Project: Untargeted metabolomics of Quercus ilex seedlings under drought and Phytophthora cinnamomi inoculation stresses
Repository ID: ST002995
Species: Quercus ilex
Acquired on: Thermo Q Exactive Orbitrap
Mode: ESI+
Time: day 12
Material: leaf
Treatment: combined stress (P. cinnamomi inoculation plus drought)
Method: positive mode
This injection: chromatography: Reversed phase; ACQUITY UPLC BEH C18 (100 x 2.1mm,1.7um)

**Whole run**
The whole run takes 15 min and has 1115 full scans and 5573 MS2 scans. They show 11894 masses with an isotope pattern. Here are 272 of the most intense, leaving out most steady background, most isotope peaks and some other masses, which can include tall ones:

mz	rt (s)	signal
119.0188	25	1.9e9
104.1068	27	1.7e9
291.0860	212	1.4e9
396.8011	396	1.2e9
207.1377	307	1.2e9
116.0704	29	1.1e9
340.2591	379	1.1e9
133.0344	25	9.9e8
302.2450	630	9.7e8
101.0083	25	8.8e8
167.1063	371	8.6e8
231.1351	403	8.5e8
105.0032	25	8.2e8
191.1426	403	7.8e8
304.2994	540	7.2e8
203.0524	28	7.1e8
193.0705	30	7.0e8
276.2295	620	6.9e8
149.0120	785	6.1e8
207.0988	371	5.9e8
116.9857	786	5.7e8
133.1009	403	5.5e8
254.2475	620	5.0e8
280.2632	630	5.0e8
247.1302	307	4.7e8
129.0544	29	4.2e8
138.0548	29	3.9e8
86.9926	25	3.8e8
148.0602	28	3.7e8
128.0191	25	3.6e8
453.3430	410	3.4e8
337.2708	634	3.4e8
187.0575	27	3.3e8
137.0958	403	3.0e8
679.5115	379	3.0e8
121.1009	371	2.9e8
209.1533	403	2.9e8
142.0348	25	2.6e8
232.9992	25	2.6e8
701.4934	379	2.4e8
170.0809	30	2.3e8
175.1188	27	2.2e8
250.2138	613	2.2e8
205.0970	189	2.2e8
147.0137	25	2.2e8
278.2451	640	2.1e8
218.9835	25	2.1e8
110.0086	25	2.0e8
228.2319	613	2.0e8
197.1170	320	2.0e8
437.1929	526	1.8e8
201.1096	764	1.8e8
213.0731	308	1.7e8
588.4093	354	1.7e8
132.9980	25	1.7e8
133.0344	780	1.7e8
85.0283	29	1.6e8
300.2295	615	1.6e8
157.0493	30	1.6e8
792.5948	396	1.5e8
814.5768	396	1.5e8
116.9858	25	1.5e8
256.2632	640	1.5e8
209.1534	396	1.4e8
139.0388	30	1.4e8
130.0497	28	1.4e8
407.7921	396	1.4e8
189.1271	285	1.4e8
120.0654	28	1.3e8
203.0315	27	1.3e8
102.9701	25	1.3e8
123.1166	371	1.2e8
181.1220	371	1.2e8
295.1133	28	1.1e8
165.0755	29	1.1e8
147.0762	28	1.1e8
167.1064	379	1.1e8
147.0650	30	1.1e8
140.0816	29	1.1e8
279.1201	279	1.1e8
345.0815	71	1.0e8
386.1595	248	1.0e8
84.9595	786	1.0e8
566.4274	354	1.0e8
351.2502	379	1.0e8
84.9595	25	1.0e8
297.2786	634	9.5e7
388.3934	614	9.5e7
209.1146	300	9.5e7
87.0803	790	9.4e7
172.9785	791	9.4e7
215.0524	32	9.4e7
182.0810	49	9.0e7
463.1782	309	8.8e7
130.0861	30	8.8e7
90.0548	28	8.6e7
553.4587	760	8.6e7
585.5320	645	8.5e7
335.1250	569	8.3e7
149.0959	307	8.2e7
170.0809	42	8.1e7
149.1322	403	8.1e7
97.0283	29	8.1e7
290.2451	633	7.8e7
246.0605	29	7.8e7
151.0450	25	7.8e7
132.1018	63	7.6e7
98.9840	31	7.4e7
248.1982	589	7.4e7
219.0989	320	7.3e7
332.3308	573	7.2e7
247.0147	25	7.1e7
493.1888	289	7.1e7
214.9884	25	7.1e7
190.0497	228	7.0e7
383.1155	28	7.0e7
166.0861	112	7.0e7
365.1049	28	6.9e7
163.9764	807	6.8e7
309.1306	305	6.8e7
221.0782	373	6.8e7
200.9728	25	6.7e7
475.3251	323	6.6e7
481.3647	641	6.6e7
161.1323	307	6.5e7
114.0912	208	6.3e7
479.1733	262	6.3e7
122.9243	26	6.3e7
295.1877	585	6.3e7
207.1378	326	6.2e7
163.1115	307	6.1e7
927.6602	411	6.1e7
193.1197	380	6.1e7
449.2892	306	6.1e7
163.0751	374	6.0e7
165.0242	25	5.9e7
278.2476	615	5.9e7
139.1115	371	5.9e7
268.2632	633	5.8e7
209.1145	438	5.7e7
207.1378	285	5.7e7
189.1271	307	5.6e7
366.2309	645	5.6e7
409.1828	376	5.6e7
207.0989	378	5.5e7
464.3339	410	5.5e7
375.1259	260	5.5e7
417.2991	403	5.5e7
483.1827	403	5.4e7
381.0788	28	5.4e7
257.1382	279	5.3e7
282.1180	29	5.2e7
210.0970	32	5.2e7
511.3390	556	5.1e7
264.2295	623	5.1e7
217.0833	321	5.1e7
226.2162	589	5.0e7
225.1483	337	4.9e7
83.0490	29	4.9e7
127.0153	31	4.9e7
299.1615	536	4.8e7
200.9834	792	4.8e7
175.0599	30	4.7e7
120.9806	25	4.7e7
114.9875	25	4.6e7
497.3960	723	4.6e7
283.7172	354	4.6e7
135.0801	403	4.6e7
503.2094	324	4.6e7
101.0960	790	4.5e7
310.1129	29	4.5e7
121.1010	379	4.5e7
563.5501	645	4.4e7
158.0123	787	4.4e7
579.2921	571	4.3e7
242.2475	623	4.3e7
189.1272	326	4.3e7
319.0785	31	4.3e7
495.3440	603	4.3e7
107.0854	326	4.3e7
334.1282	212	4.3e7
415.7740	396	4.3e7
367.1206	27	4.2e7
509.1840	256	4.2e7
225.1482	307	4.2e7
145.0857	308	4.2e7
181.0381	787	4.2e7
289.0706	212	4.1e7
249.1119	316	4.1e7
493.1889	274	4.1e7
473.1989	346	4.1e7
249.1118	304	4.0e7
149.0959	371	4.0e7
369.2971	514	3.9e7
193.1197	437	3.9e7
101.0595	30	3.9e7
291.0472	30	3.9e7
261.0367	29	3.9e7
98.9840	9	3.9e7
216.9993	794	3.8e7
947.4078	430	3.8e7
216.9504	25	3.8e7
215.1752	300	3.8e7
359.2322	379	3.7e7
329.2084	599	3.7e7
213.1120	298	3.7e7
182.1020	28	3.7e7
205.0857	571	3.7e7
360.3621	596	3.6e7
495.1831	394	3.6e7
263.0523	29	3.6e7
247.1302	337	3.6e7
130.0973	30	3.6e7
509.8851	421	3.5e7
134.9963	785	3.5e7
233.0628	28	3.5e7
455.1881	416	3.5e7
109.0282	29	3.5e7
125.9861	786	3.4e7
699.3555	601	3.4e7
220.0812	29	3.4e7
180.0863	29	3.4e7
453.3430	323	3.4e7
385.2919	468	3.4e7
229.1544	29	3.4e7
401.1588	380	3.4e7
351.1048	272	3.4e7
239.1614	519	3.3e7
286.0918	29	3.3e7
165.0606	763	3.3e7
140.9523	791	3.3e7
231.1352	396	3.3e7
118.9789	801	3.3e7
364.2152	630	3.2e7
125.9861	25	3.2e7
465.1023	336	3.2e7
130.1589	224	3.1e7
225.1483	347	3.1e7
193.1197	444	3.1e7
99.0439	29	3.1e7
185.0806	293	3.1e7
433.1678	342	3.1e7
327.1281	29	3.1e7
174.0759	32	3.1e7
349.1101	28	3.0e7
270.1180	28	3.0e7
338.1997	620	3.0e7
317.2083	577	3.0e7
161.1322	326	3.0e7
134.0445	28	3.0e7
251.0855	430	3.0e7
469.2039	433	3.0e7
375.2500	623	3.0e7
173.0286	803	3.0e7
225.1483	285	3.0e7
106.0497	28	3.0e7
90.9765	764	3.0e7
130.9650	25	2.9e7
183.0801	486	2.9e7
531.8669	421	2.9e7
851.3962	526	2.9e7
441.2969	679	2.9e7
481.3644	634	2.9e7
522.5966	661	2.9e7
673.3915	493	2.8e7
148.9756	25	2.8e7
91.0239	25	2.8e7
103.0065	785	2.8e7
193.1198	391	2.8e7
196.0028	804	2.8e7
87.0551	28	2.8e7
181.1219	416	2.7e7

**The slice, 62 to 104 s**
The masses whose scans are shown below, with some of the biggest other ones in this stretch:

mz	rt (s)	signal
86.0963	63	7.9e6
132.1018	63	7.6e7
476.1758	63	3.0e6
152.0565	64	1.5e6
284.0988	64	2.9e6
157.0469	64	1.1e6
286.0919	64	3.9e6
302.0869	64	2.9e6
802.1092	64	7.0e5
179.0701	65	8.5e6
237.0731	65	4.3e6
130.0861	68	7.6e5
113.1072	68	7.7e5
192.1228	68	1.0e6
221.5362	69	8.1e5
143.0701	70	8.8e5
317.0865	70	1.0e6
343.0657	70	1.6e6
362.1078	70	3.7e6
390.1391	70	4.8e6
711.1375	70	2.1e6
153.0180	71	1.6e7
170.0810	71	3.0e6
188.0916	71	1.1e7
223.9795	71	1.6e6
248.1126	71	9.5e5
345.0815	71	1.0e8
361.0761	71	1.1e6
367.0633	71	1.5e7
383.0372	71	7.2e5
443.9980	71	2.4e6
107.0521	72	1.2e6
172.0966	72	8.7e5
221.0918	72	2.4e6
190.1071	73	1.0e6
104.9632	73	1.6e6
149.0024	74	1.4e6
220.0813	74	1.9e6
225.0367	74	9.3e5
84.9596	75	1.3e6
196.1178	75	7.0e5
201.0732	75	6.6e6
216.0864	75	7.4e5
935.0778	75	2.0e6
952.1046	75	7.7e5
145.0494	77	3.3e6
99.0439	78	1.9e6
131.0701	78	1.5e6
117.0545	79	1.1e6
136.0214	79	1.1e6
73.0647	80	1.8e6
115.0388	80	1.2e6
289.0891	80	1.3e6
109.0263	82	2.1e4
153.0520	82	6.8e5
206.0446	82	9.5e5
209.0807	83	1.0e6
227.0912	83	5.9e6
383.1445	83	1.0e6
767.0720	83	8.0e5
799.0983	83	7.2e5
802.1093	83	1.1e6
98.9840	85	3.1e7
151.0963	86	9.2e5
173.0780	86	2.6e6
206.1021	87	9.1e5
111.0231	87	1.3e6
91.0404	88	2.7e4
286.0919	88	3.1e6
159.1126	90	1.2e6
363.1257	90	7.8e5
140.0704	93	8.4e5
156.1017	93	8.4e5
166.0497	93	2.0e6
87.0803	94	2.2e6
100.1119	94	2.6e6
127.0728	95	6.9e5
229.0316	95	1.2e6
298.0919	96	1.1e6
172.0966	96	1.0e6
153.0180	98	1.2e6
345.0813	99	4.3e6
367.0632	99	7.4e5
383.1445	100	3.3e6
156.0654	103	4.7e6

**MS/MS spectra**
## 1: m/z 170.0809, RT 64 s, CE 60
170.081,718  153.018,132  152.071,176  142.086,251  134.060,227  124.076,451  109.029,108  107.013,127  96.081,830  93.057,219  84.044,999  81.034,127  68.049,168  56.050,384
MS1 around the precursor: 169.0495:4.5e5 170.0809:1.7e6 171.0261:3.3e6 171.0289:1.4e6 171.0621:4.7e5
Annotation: Ion formula C8H12NO3+; adduct and structure open. (p = 0.99).
Peak assignments:
  56.050: C3H6N+
  68.049: C4H6N+
  81.034: C5H5O+ (C3H7NO2 lost)
  84.044: C4H6NO+ (C4H6O2 lost)
  93.057: C6H7N+•
  96.081: C6H10N+ (C2H2O3 lost)
  109.029: C6H5O2+ (C2H7NO lost)
  124.076: C7H10NO+ (CH2O2 lost)
  134.060: C8H8NO+ (2 H2O lost)
  142.086: C7H12NO2+ (CO lost)
  152.071: C8H10NO2+ (H2O lost)
  170.081: C8H12NO3+ (precursor)

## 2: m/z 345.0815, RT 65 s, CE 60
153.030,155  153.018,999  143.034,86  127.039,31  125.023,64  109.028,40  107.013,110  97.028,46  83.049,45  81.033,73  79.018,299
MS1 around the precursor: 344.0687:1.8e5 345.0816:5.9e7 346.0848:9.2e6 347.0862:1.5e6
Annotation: Ion formula C14H17O10+; adduct and structure open. (p = 1.00). Class: Organooxygen compounds.
Peak assignments:
  79.018: C5H3O+
  81.033: C5H5O+
  83.049: C5H7O+
  97.028: C5H5O2+
  125.023: C6H5O3+
  143.034: C6H7O4+
  153.018: C7H5O4+

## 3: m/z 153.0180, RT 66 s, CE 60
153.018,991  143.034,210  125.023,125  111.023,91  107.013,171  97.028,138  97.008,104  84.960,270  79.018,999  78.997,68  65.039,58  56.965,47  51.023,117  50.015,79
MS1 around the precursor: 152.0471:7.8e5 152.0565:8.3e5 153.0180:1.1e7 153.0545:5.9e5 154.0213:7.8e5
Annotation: Comes out with scan 2, whose fragments include this mass, so it may be a piece broken off in the ion source. From this scan alone: Likely Gallic acid, O=C(O)c1cc(O)c(O)c(O)c1 or a close isomer (C7H6O5, [M+H-H2O]+). (p = 0.80).
Structure candidates for C7H6O5 [M+H-H2O]+, most likely first:
  Gallic acid, O=C(O)c1cc(O)c(O)c(O)c1: 40%
  (3,4,5-trihydroxyphenyl) formate, O=COc1cc(O)c(O)c(O)c1: 3%
  other: 57%
Peak assignments:
  51.023: C4H3+
  65.039: C5H5+ (C2O4 lost)
  79.018: C5H3O+ (C2H2O3 lost)
  97.028: C5H5O2+ (C2O2 lost)
  125.023: C6H5O3+ (CO lost)
  153.018: C7H5O4+ (precursor)

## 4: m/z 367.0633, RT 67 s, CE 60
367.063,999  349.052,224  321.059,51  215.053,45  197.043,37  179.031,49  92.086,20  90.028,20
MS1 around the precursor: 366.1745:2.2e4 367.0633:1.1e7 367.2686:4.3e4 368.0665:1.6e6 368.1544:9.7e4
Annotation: Elutes with scan 2, and together they fit one molecule, C14H16O10, as [M+H]+ there and [M+Na]+ here. [M+Na]+ of C14H16O10; best candidate, uncertain: Theogallin, O=C(OC1CC(O)(C(=O)O)CC(O)C1O)c1cc(O)c(O)c(O)c1. (p = 0.67). Class: Organooxygen compounds. Another ion of the same compound would help confirm this.
Peak assignments:
  179.031: C7H8NaO4+
  197.043: C7H10NaO5+
  215.053: C7H12NaO6+
  349.052: C14H14NaO9+ (H2O lost)
  367.063: C14H16NaO10+ (precursor)

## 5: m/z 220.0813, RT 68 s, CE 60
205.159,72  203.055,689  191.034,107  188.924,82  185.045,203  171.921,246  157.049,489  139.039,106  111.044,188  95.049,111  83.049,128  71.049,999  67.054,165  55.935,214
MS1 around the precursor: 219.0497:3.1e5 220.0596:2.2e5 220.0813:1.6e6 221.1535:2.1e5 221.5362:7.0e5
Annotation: Likely formula C8H10O6 ([M+NH4]+, ion C8H14NO6+). (p = 0.98).
Peak assignments:
  67.054: C5H7+
  71.049: C4H7O+
  83.049: C5H7O+
  95.049: C6H7O+
  111.044: C6H7O2+
  139.039: C7H7O3+
  157.049: C7H9O4+ (CH5NO2 lost)
  185.045: C8H9O5+ (H2O + NH3 lost)
  203.055: C8H11O6+ (NH3 lost)

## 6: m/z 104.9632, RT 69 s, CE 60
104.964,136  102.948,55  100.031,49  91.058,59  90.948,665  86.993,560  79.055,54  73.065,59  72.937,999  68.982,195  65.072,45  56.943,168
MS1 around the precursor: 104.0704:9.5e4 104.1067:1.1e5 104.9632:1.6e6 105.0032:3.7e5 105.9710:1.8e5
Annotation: Reads as inorganic or metal-containing ion. (p = 0.80)

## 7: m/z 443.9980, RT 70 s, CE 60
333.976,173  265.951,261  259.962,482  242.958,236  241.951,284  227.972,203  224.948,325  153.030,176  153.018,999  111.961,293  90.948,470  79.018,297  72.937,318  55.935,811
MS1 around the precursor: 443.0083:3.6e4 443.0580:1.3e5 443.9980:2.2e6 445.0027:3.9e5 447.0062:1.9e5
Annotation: Reads as inorganic or metal-containing ion. (p = 0.80)

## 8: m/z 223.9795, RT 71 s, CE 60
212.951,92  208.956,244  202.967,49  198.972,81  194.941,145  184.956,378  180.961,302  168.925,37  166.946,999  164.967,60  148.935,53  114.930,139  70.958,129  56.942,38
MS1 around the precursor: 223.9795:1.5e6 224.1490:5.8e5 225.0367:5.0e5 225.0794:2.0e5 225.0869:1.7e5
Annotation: Reads as inorganic or metal-containing ion. (p = 0.80)

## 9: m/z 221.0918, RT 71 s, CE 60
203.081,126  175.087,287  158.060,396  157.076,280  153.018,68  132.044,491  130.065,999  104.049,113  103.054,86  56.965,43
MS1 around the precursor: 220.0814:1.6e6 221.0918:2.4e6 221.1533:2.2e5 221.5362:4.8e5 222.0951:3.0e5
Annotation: Likely formula C11H12N2O3 ([M+H]+, ion C11H13N2O3+). (p = 0.98). Class: Indoles and derivatives.
Structure candidates for C11H12N2O3 [M+H]+, most likely first:
  Oxindolylalanine, NC(CC1C(=O)Nc2ccccc21)C(=O)O: 39%
  2-amino-3-(3-hydroxyindol-3-yl)propanoic acid, NC(CC1(O)C=Nc2ccccc21)C(=O)O: 5%
  2-(3-amino-2-oxo-3,4-dihydro-1H-quinolin-4-yl)acetic acid, NC1C(=O)Nc2ccccc2C1CC(=O)O: 4%
  NC1CC2(O)C(O)c3ccccc3N2C1=O (in silico): 3%
  other: 49%
Peak assignments:
  103.054: C8H7+
  104.049: C7H6N+
  130.065: C9H8N+ (C2H5NO3 lost)
  132.044: C8H6NO+ (C3H7NO2 lost)
  157.076: C10H9N2+ (CH2O2 + H2O lost)
  158.060: C10H8NO+ (CH5NO2 lost)
  175.087: C10H11N2O+ (CH2O2 lost)
  203.081: C11H11N2O2+ (H2O lost)

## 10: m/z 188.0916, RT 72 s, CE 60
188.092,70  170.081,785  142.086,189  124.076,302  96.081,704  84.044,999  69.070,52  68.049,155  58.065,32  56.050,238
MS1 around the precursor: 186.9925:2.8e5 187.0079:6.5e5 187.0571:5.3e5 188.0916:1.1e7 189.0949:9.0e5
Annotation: Likely formula C8H13NO4 ([M+H]+, ion C8H14NO4+). (p = 0.88). Class: Carboxylic acids and derivatives.
Structure candidates for C8H13NO4 [M+H]+, most likely first:
  2-(cyclopropylamino)pentanedioic acid, O=C(O)CCC(NC1CC1)C(=O)O: 12%
  2-(prop-2-enylamino)pentanedioic acid, C=CCNC(CCC(=O)O)C(=O)O: 8%
  1-(2-hydroxypropyl)-5-oxopyrrolidine-2-carboxylic acid, CC(O)CN1C(=O)CCC1C(=O)O: 5%
  other: 75%
Peak assignments:
  56.050: C3H6N+
  68.049: C4H6N+
  69.070: C5H9+
  84.044: C4H6NO+
  96.081: C6H10N+ (C2H4O4 lost)
  124.076: C7H10NO+ (CH2O2 + H2O lost)
  142.086: C7H12NO2+ (CH2O2 lost)
  170.081: C8H12NO3+ (H2O lost)
  188.092: C8H14NO4+ (precursor)

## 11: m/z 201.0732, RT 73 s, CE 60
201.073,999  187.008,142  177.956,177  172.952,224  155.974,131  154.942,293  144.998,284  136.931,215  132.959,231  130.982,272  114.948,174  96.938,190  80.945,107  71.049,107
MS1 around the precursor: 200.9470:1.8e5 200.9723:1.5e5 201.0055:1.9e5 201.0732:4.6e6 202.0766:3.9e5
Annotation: Tentative composition C7H14NaO5+. Much of the strong signal is not assigned to this ion.

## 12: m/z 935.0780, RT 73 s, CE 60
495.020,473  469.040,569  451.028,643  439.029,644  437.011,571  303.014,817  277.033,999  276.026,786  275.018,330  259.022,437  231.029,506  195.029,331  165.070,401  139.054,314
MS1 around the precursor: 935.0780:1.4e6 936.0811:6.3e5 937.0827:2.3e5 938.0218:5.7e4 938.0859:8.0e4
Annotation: Likely formula C41H26O26 ([M+H]+, ion C41H27O26+). (p = 0.95). Class: Tannins.
Structure candidates for C41H26O26 [M+H]+, most likely first:
  Castalagin, O=C1OCC2OC(=O)c3cc(O)c(O)c(O)c3-c3c(O)c(O)c(O)c4c3C(=O)OC(C2OC(=O)c2cc(O)c(O)c(O)c2-c2c1cc(O)c(O)c2O)C1OC(=O)c2c-4c(O)c(O)c(O)c2C1O: 28%
  O=C1Oc2cc3c(c(O)c2O)-c2c(cc(O)c(O)c2O)C(=O)OC2C(O)OC4COC(=O)c5cc(c(O)c(O)c5-c5c(cc(O)c(O)c5O)C(=O)OC4C2OC3=O)Oc2c1cc(O)c(O)c2O: 7%
  O=C1OCC2OC(=O)c3cc(O)c(O)c(O)c3-c3c(O)c(O)c(O)c4c3C(=O)OC(C2OC(=O)c2cc(O)c(O)c(O)c2-c2cc1c(O)c(O)c2O)C1OC(=O)c2c-4c(O)c(O)c(O)c2C1O: 5%
  O=C1OC2C(COC(=O)c3cc(O)c(O)c(O)c3-c3cc1c(O)c(O)c3O)OC(=O)c1cc(O)c(O)c(O)c1-c1c(O)c(O)c(O)c3c1C(=O)OC2C1OC(=O)c2c-3c(O)c(O)c(O)c2C1O: 4%
  other: 56%
Peak assignments:
  139.054: C11H7+
  165.070: C13H9+
  195.029: C9H7O5+
  231.029: C12H7O5+
  275.018: C13H7O7+
  276.026: C13H8O7+•
  277.033: C13H9O7+
  439.029: C21H11O11+
  469.040: C22H13O12+

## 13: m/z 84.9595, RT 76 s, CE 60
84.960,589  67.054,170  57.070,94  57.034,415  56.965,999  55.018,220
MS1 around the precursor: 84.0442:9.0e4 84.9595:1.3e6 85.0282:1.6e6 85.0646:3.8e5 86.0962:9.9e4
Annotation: Reads as inorganic or metal-containing ion. (p = 0.80) The spectrum may be mixed.

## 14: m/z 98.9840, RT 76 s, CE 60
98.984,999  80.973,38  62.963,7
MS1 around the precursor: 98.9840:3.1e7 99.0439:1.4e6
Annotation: Reads as inorganic or metal-containing ion. This scan alone may not settle the call. (p = 0.78)

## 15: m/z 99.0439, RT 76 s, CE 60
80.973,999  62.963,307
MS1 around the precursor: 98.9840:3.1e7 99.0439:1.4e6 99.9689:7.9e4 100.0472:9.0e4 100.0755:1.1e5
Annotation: Tentative composition C5H7O2+. The spectrum may be mixed.

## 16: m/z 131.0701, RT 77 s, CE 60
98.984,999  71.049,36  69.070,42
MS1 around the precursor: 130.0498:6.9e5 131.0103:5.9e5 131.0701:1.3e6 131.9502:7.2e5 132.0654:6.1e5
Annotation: Likely formula C6H10O3 ([M+H]+, ion C6H11O3+). Much of the strong signal is not assigned to this ion. The spectrum may be mixed.

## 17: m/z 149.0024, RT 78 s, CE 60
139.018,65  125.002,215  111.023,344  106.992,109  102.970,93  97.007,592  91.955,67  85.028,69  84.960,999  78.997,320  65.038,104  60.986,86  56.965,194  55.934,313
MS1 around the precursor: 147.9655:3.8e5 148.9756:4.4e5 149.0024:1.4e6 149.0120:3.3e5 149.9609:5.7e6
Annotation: Likely calcium adduct ion: CaC5H5N2O+. This scan alone may not settle the call. (p = 0.69) The spectrum may be mixed.

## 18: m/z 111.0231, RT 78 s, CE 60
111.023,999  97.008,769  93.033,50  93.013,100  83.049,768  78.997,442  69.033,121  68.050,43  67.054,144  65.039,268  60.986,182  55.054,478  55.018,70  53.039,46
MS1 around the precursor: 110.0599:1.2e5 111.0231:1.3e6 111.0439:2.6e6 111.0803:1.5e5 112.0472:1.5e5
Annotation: Losses from the precursor: CH4O to 78.997. The spectrum may be mixed.

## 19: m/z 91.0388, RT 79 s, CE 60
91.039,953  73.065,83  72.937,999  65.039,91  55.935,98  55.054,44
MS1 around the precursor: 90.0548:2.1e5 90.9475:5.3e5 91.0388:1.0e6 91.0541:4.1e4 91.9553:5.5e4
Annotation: Likely formula C3H6O3 ([M+H]+, ion C3H7O3+).

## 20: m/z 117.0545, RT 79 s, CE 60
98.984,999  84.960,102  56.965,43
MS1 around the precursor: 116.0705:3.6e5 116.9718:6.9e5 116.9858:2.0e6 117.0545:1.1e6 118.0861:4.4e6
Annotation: Likely formula C5H8O3 ([M+H]+, ion C5H9O3+). Much of the strong signal is not assigned to this ion. The spectrum may be mixed.

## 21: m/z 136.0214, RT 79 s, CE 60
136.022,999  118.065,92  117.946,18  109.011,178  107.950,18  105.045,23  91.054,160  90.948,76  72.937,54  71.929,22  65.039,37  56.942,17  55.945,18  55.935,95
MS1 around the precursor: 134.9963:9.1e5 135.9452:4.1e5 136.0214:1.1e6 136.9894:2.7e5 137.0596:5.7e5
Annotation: Ion formula C7H6NS+; adduct and structure open. The spectrum may be mixed.

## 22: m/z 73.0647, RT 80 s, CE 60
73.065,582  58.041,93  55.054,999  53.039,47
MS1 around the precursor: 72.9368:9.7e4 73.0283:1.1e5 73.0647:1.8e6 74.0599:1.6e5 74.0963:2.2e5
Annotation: Likely formula C4H8O ([M+H]+, ion C4H9O+). (p = 0.95).
Structure candidates for C4H8O [M+H]+, most likely first:
  Butanone, CCC(C)=O: 30%
  2-methylpropanal, CC(C)C=O: 11%
  other: 59%
Peak assignments:
  55.054: C4H7+ (H2O lost)
  73.065: C4H9O+ (precursor)

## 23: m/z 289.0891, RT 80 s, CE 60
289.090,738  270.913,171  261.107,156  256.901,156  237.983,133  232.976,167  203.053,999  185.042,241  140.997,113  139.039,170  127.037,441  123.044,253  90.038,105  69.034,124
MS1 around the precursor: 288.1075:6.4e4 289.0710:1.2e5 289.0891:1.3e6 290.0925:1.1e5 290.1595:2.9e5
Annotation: Likely formula C10H18O8 ([M+Na]+, ion C10H18NaO8+). This scan alone may not settle the call. (p = 0.91).
Structure candidates for C10H18O8 [M+Na]+, most likely first:
  CC(C)(OC1OC(CO)C(O)C(O)C1O)C(=O)O: 42%
  other: 58%
Peak assignments:
  69.034: C4H5O+
  123.044: C7H7O2+
  127.037: C4H8NaO3+
  139.039: C7H7O3+
  185.042: C6H10NaO5+
  203.053: C6H12NaO6+ (C4H6O2 lost)
  289.090: C10H18NaO8+ (precursor)

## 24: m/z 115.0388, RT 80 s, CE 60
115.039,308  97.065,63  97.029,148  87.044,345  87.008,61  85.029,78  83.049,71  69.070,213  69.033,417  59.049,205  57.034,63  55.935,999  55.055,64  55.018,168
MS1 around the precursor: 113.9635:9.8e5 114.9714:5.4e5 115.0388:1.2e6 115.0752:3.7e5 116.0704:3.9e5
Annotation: Likely formula C5H6O3 ([M+H]+, ion C5H7O3+). (p = 0.79).
Structure candidates for C5H6O3 [M+H]+, most likely first:
  CC1=C(O)C(=O)CO1: 6%
  1,4-dioxepin-6-one, O=C1COC=COC1: 4%
  methyl 2-oxobut-3-enoate, C=CC(=O)C(=O)OC: 3%
  other: 87%
Peak assignments:
  55.018: C3H3O+ (C2H4O2 lost)
  57.034: C3H5O+ (C2H2O2 lost)
  59.049: C3H7O+ (C2O2 lost)
  69.033: C4H5O+ (CH2O2 lost)
  85.029: C4H5O2+ (CH2O lost)
  87.008: C3H3O3+ (C2H4 lost)
  87.044: C4H7O2+ (CO lost)
  97.029: C5H5O2+ (H2O lost)
  115.039: C5H7O3+ (precursor)

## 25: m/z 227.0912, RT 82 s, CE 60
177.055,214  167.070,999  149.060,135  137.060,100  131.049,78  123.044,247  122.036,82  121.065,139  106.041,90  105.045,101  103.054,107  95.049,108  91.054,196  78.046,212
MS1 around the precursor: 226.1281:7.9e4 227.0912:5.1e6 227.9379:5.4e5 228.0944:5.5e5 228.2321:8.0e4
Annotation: Likely formula C11H14O5 ([M+H]+, ion C11H15O5+). (p = 0.99).
Peak assignments:
  78.046: C6H6+•
  91.054: C7H7+
  95.049: C6H7O+
  103.054: C8H7+
  121.065: C8H9O+
  123.044: C7H7O2+
  131.049: C9H7O+
  137.060: C8H9O2+ (C3H6O3 lost)
  149.060: C9H9O2+ (C2H6O3 lost)
  167.070: C9H11O3+ (C2H4O2 lost)
  177.055: C10H9O3+

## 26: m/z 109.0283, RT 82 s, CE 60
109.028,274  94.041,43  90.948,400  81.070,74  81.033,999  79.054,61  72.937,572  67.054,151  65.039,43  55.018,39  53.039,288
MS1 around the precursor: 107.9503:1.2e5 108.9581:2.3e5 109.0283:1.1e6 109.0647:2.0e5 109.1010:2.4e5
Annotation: Ion formula C6H5O2+; adduct and structure open. (p = 0.96).
Structure candidates, most likely first:
  1,4-benzoquinone, O=C1C=CC(=O)C=C1 as [M+H]+: 27%
  1,2-Benzoquinone, O=C1C=CC=CC1=O as [M+H]+: 16%
  Pyrogallol, Oc1cccc(O)c1O as [M+H-H2O]+: 4%
  Hydroxyquinol, Oc1ccc(O)c(O)c1 as [M+H-H2O]+: 4%
  other: 49%
Peak assignments:
  53.039: C4H5+ (C2O2 lost)
  65.039: C5H5+ (CO2 lost)
  81.033: C5H5O+ (CO lost)
  109.028: C6H5O2+ (precursor)

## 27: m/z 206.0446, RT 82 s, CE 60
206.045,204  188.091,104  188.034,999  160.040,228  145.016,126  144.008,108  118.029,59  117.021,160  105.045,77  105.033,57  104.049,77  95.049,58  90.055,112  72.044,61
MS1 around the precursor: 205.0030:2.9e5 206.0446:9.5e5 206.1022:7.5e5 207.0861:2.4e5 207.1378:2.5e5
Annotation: Likely formula C10H7NO4 ([M+H]+, ion C10H8NO4+). (p = 0.96).
Peak assignments:
  104.049: C7H6N+
  105.033: C7H5O+
  118.029: C7H4NO+ (C3H4O3 lost)
  160.040: C9H6NO2+ (CH2O2 lost)
  188.034: C10H6NO3+ (H2O lost)
  206.045: C10H8NO4+ (precursor)

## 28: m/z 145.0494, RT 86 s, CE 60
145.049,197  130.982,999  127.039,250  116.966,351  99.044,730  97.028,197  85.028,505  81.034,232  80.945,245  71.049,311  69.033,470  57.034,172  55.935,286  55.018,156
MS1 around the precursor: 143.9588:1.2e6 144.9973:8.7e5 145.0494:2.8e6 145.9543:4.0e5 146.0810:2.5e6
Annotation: Ion formula C6H9O4+; adduct and structure open. (p = 1.00).
Peak assignments:
  55.018: C3H3O+ (C3H6O3 lost)
  57.034: C3H5O+ (C3H4O3 lost)
  69.033: C4H5O+ (C2H4O3 lost)
  71.049: C4H7O+ (C2H2O3 lost)
  81.034: C5H5O+ (CH2O2 + H2O lost)
  85.028: C4H5O2+ (C2H4O2 lost)
  97.028: C5H5O2+ (CH4O2 lost)
  99.044: C5H7O2+ (CH2O2 lost)
  127.039: C6H7O3+ (H2O lost)
  145.049: C6H9O4+ (precursor)

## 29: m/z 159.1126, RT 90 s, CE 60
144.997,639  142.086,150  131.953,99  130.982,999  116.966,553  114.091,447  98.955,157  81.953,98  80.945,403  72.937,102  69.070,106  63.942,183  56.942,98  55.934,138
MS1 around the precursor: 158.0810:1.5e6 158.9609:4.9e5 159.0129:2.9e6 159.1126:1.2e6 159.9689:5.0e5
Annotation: Tentative composition C7H15N2O2+. This scan alone may not settle the call. Much of the strong signal is not assigned to this ion. The spectrum may be mixed.

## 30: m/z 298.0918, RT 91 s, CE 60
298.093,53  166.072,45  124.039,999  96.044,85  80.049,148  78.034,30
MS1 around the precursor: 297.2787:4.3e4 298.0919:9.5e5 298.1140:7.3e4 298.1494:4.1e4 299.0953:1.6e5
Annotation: Likely formula C13H15NO7 ([M+H]+, ion C13H16NO7+). (p = 0.81).
Structure candidates for C13H15NO7 [M+H]+, most likely first:
  O=C(OC1CC(O)(C(=O)O)CC(O)C1O)c1cccnc1 (in silico): 14%
  other: 86%
Peak assignments:
  80.049: C5H6N+
  96.044: C5H6NO+
  124.039: C6H6NO2+
  298.093: C13H16NO7+ (precursor)

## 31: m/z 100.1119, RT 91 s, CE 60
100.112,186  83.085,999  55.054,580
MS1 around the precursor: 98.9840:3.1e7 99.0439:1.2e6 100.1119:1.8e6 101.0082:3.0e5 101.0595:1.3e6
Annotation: Ion formula C6H14N+; adduct and structure open. (p = 1.00).
Peak assignments:
  55.054: C4H7+ (C2H7N lost)
  83.085: C6H11+ (NH3 lost)
  100.112: C6H14N+ (precursor)

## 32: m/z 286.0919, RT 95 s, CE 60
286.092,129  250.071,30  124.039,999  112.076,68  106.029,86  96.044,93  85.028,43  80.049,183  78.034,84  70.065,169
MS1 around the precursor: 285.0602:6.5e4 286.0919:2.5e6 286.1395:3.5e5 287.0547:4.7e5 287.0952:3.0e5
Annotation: Ion formula C12H16NO7+; adduct and structure open. (p = 1.00).
Structure candidates, most likely first:
  Buchananine, O=C(OCC1OC(O)C(O)C(O)C1O)c1cccnc1 as [M+H]+: 25%
  O=CC(O)C(O)C(O)C(O)COC(=O)c1ccncc1 as [M+H]+: 6%
  O=CC(O)C(O)C(O)C(O)COC(=O)c1cccnc1 as [M+H]+: 5%
  N-Glucosylnicotinate, O=C(O)c1ccc[n+](C2OC(CO)C(O)C(O)C2O)c1 as [M]+: 3%
  other: 61%
Peak assignments:
  70.065: C4H8N+
  78.034: C5H4N+
  80.049: C5H6N+
  85.028: C4H5O2+
  96.044: C5H6NO+
  106.029: C6H4NO+
  112.076: C6H10NO+
  124.039: C6H6NO2+
  286.092: C12H16NO7+ (precursor)

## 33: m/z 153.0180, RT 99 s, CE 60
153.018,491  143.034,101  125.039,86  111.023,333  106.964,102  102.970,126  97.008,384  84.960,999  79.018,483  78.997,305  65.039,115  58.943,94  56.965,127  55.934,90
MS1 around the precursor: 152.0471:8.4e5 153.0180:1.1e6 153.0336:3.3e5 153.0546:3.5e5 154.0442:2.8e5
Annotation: Ion formula C7H5O4+; adduct and structure open. Much of the strong signal is not assigned to this ion. The spectrum may be mixed.

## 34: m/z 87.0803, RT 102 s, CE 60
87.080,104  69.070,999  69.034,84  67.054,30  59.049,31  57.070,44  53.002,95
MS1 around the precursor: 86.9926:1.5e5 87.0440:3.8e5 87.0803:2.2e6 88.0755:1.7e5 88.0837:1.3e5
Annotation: Likely formula C5H10O ([M+H]+, ion C5H11O+). (p = 0.99).
Structure candidates for C5H10O [M+H]+, most likely first:
  Cyclopentanol, OC1CCCC1: 25%
  2-Methyltetrahydrofuran, CC1CCCO1: 5%
  Isoprenol, C=C(C)CCO: 4%
  Tetrahydropyran, C1CCOCC1: 3%
  other: 63%
Peak assignments:
  57.070: C4H9+ (CH2O lost)
  69.070: C5H9+ (H2O lost)
  87.080: C5H11O+ (precursor)

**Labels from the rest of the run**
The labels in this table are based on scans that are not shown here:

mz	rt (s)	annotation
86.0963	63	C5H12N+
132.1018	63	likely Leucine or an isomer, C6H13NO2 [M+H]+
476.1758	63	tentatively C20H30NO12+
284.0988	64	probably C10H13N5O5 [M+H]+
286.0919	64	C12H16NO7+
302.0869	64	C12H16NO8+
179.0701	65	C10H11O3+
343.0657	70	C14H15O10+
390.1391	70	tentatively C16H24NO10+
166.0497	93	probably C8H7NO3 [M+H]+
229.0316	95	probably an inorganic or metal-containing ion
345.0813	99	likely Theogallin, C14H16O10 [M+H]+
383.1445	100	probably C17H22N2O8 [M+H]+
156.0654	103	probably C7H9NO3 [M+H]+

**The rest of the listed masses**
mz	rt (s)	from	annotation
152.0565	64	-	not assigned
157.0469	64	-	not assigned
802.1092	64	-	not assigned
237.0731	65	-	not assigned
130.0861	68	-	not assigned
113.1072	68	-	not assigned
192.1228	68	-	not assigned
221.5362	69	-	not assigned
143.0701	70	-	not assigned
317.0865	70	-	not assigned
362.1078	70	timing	probably [M+NH4]+ of the molecule that gives 367.0633 (tentatively Theogallin)
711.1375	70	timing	probably [2M+Na]+ of the molecule that gives 367.0633 (tentatively Theogallin)
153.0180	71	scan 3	likely Gallic acid or an isomer, C7H6O5 [M+H-H2O]+
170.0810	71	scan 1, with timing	probably [M+H-H2O]+ of the molecule that gives 188.0916 (C8H13NO4)
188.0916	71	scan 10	probably C8H13NO4 [M+H]+
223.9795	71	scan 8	probably an inorganic or metal-containing ion
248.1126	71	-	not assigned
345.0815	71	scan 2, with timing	probably [M+H]+ of the molecule that gives 367.0633 (tentatively Theogallin)
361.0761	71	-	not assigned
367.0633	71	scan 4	tentatively Theogallin, C14H16O10 [M+Na]+
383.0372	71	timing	probably [M+K]+ of the molecule that gives 367.0633 (tentatively Theogallin)
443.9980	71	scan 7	probably an inorganic or metal-containing ion
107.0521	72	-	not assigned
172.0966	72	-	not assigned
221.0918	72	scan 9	probably C11H12N2O3 [M+H]+
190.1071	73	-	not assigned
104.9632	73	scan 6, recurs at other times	probably an inorganic or metal-containing ion (perhaps background, or a peak's tail)
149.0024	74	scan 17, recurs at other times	probably a calcium adduct ion (perhaps background, or a peak's tail)
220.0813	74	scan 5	probably C8H10O6 [M+NH4]+
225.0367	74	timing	probably [M+Na]+ of the molecule that gives 220.0813 (C8H10O6)
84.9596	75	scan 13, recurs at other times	probably an inorganic or metal-containing ion (perhaps background, or a peak's tail)
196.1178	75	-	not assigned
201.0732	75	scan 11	tentatively C7H14NaO5+ (the spectrum may be mixed)
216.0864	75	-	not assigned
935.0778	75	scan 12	probably C41H26O26 [M+H]+
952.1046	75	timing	probably [M+NH4]+ of the molecule that gives 935.0778 (C41H26O26)
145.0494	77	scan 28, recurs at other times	C6H9O4+ (perhaps background, or a peak's tail)
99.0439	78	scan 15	tentatively C5H7O2+ (the spectrum may be mixed)
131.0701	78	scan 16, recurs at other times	probably C6H10O3 [M+H]+ (the spectrum may be mixed) (perhaps background, or a peak's tail)
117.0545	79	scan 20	probably C5H8O3 [M+H]+ (the spectrum may be mixed)
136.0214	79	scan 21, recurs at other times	probably C7H6NS+ (the spectrum may be mixed) (perhaps background, or a peak's tail)
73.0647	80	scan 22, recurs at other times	probably C4H8O [M+H]+ (perhaps background, or a peak's tail)
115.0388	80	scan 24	probably C5H6O3 [M+H]+
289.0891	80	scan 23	probably C10H18O8 [M+Na]+
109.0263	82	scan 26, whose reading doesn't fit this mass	not assigned
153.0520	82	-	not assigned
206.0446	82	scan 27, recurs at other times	probably C10H7NO4 [M+H]+ (perhaps background, or a peak's tail)
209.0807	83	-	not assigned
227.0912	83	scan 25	probably C11H14O5 [M+H]+
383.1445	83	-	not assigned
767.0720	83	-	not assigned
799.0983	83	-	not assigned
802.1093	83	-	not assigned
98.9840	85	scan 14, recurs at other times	probably an inorganic or metal-containing ion (perhaps background, or a peak's tail)
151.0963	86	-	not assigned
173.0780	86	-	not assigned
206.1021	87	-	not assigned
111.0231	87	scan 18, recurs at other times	not assigned (perhaps background, or a peak's tail)
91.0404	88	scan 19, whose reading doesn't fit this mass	not assigned
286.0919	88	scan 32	C12H16NO7+
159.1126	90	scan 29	tentatively C7H15N2O2+ (the spectrum may be mixed)
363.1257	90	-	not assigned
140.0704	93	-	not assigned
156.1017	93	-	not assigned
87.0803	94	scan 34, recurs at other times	probably C5H10O [M+H]+ (perhaps background, or a peak's tail)
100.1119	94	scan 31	C6H14N+
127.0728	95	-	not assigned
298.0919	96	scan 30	probably C13H15NO7 [M+H]+
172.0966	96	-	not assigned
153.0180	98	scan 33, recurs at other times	probably C7H5O4+ (the spectrum may be mixed) (perhaps background, or a peak's tail)
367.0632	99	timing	probably [M+Na]+ of the molecule that gives 345.0813 (likely Theogallin)

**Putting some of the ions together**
- At 71 s, 5 masses probably come from one molecule, tentatively Theogallin (C14H16O10): 367.0633 [M+Na]+, 345.0815 [M+H]+, 362.1078 [M+NH4]+, 383.0372 [M+K]+ and 711.1375 [2M+Na]+.
- At 71 s, 2 masses probably come from one molecule, C8H13NO4: 188.0916 [M+H]+ and 170.0810 [M+H-H2O]+.
- At 74 s, 2 masses probably come from one molecule, C8H10O6: 220.0813 [M+NH4]+ and 225.0367 [M+Na]+.
- At 75 s, 2 masses probably come from one molecule, C41H26O26: 935.0778 [M+H]+ and 952.1046 [M+NH4]+.
- At 99 s, 2 masses probably come from one molecule, likely Theogallin (C14H16O10): 345.0813 [M+H]+ and 367.0632 [M+Na]+.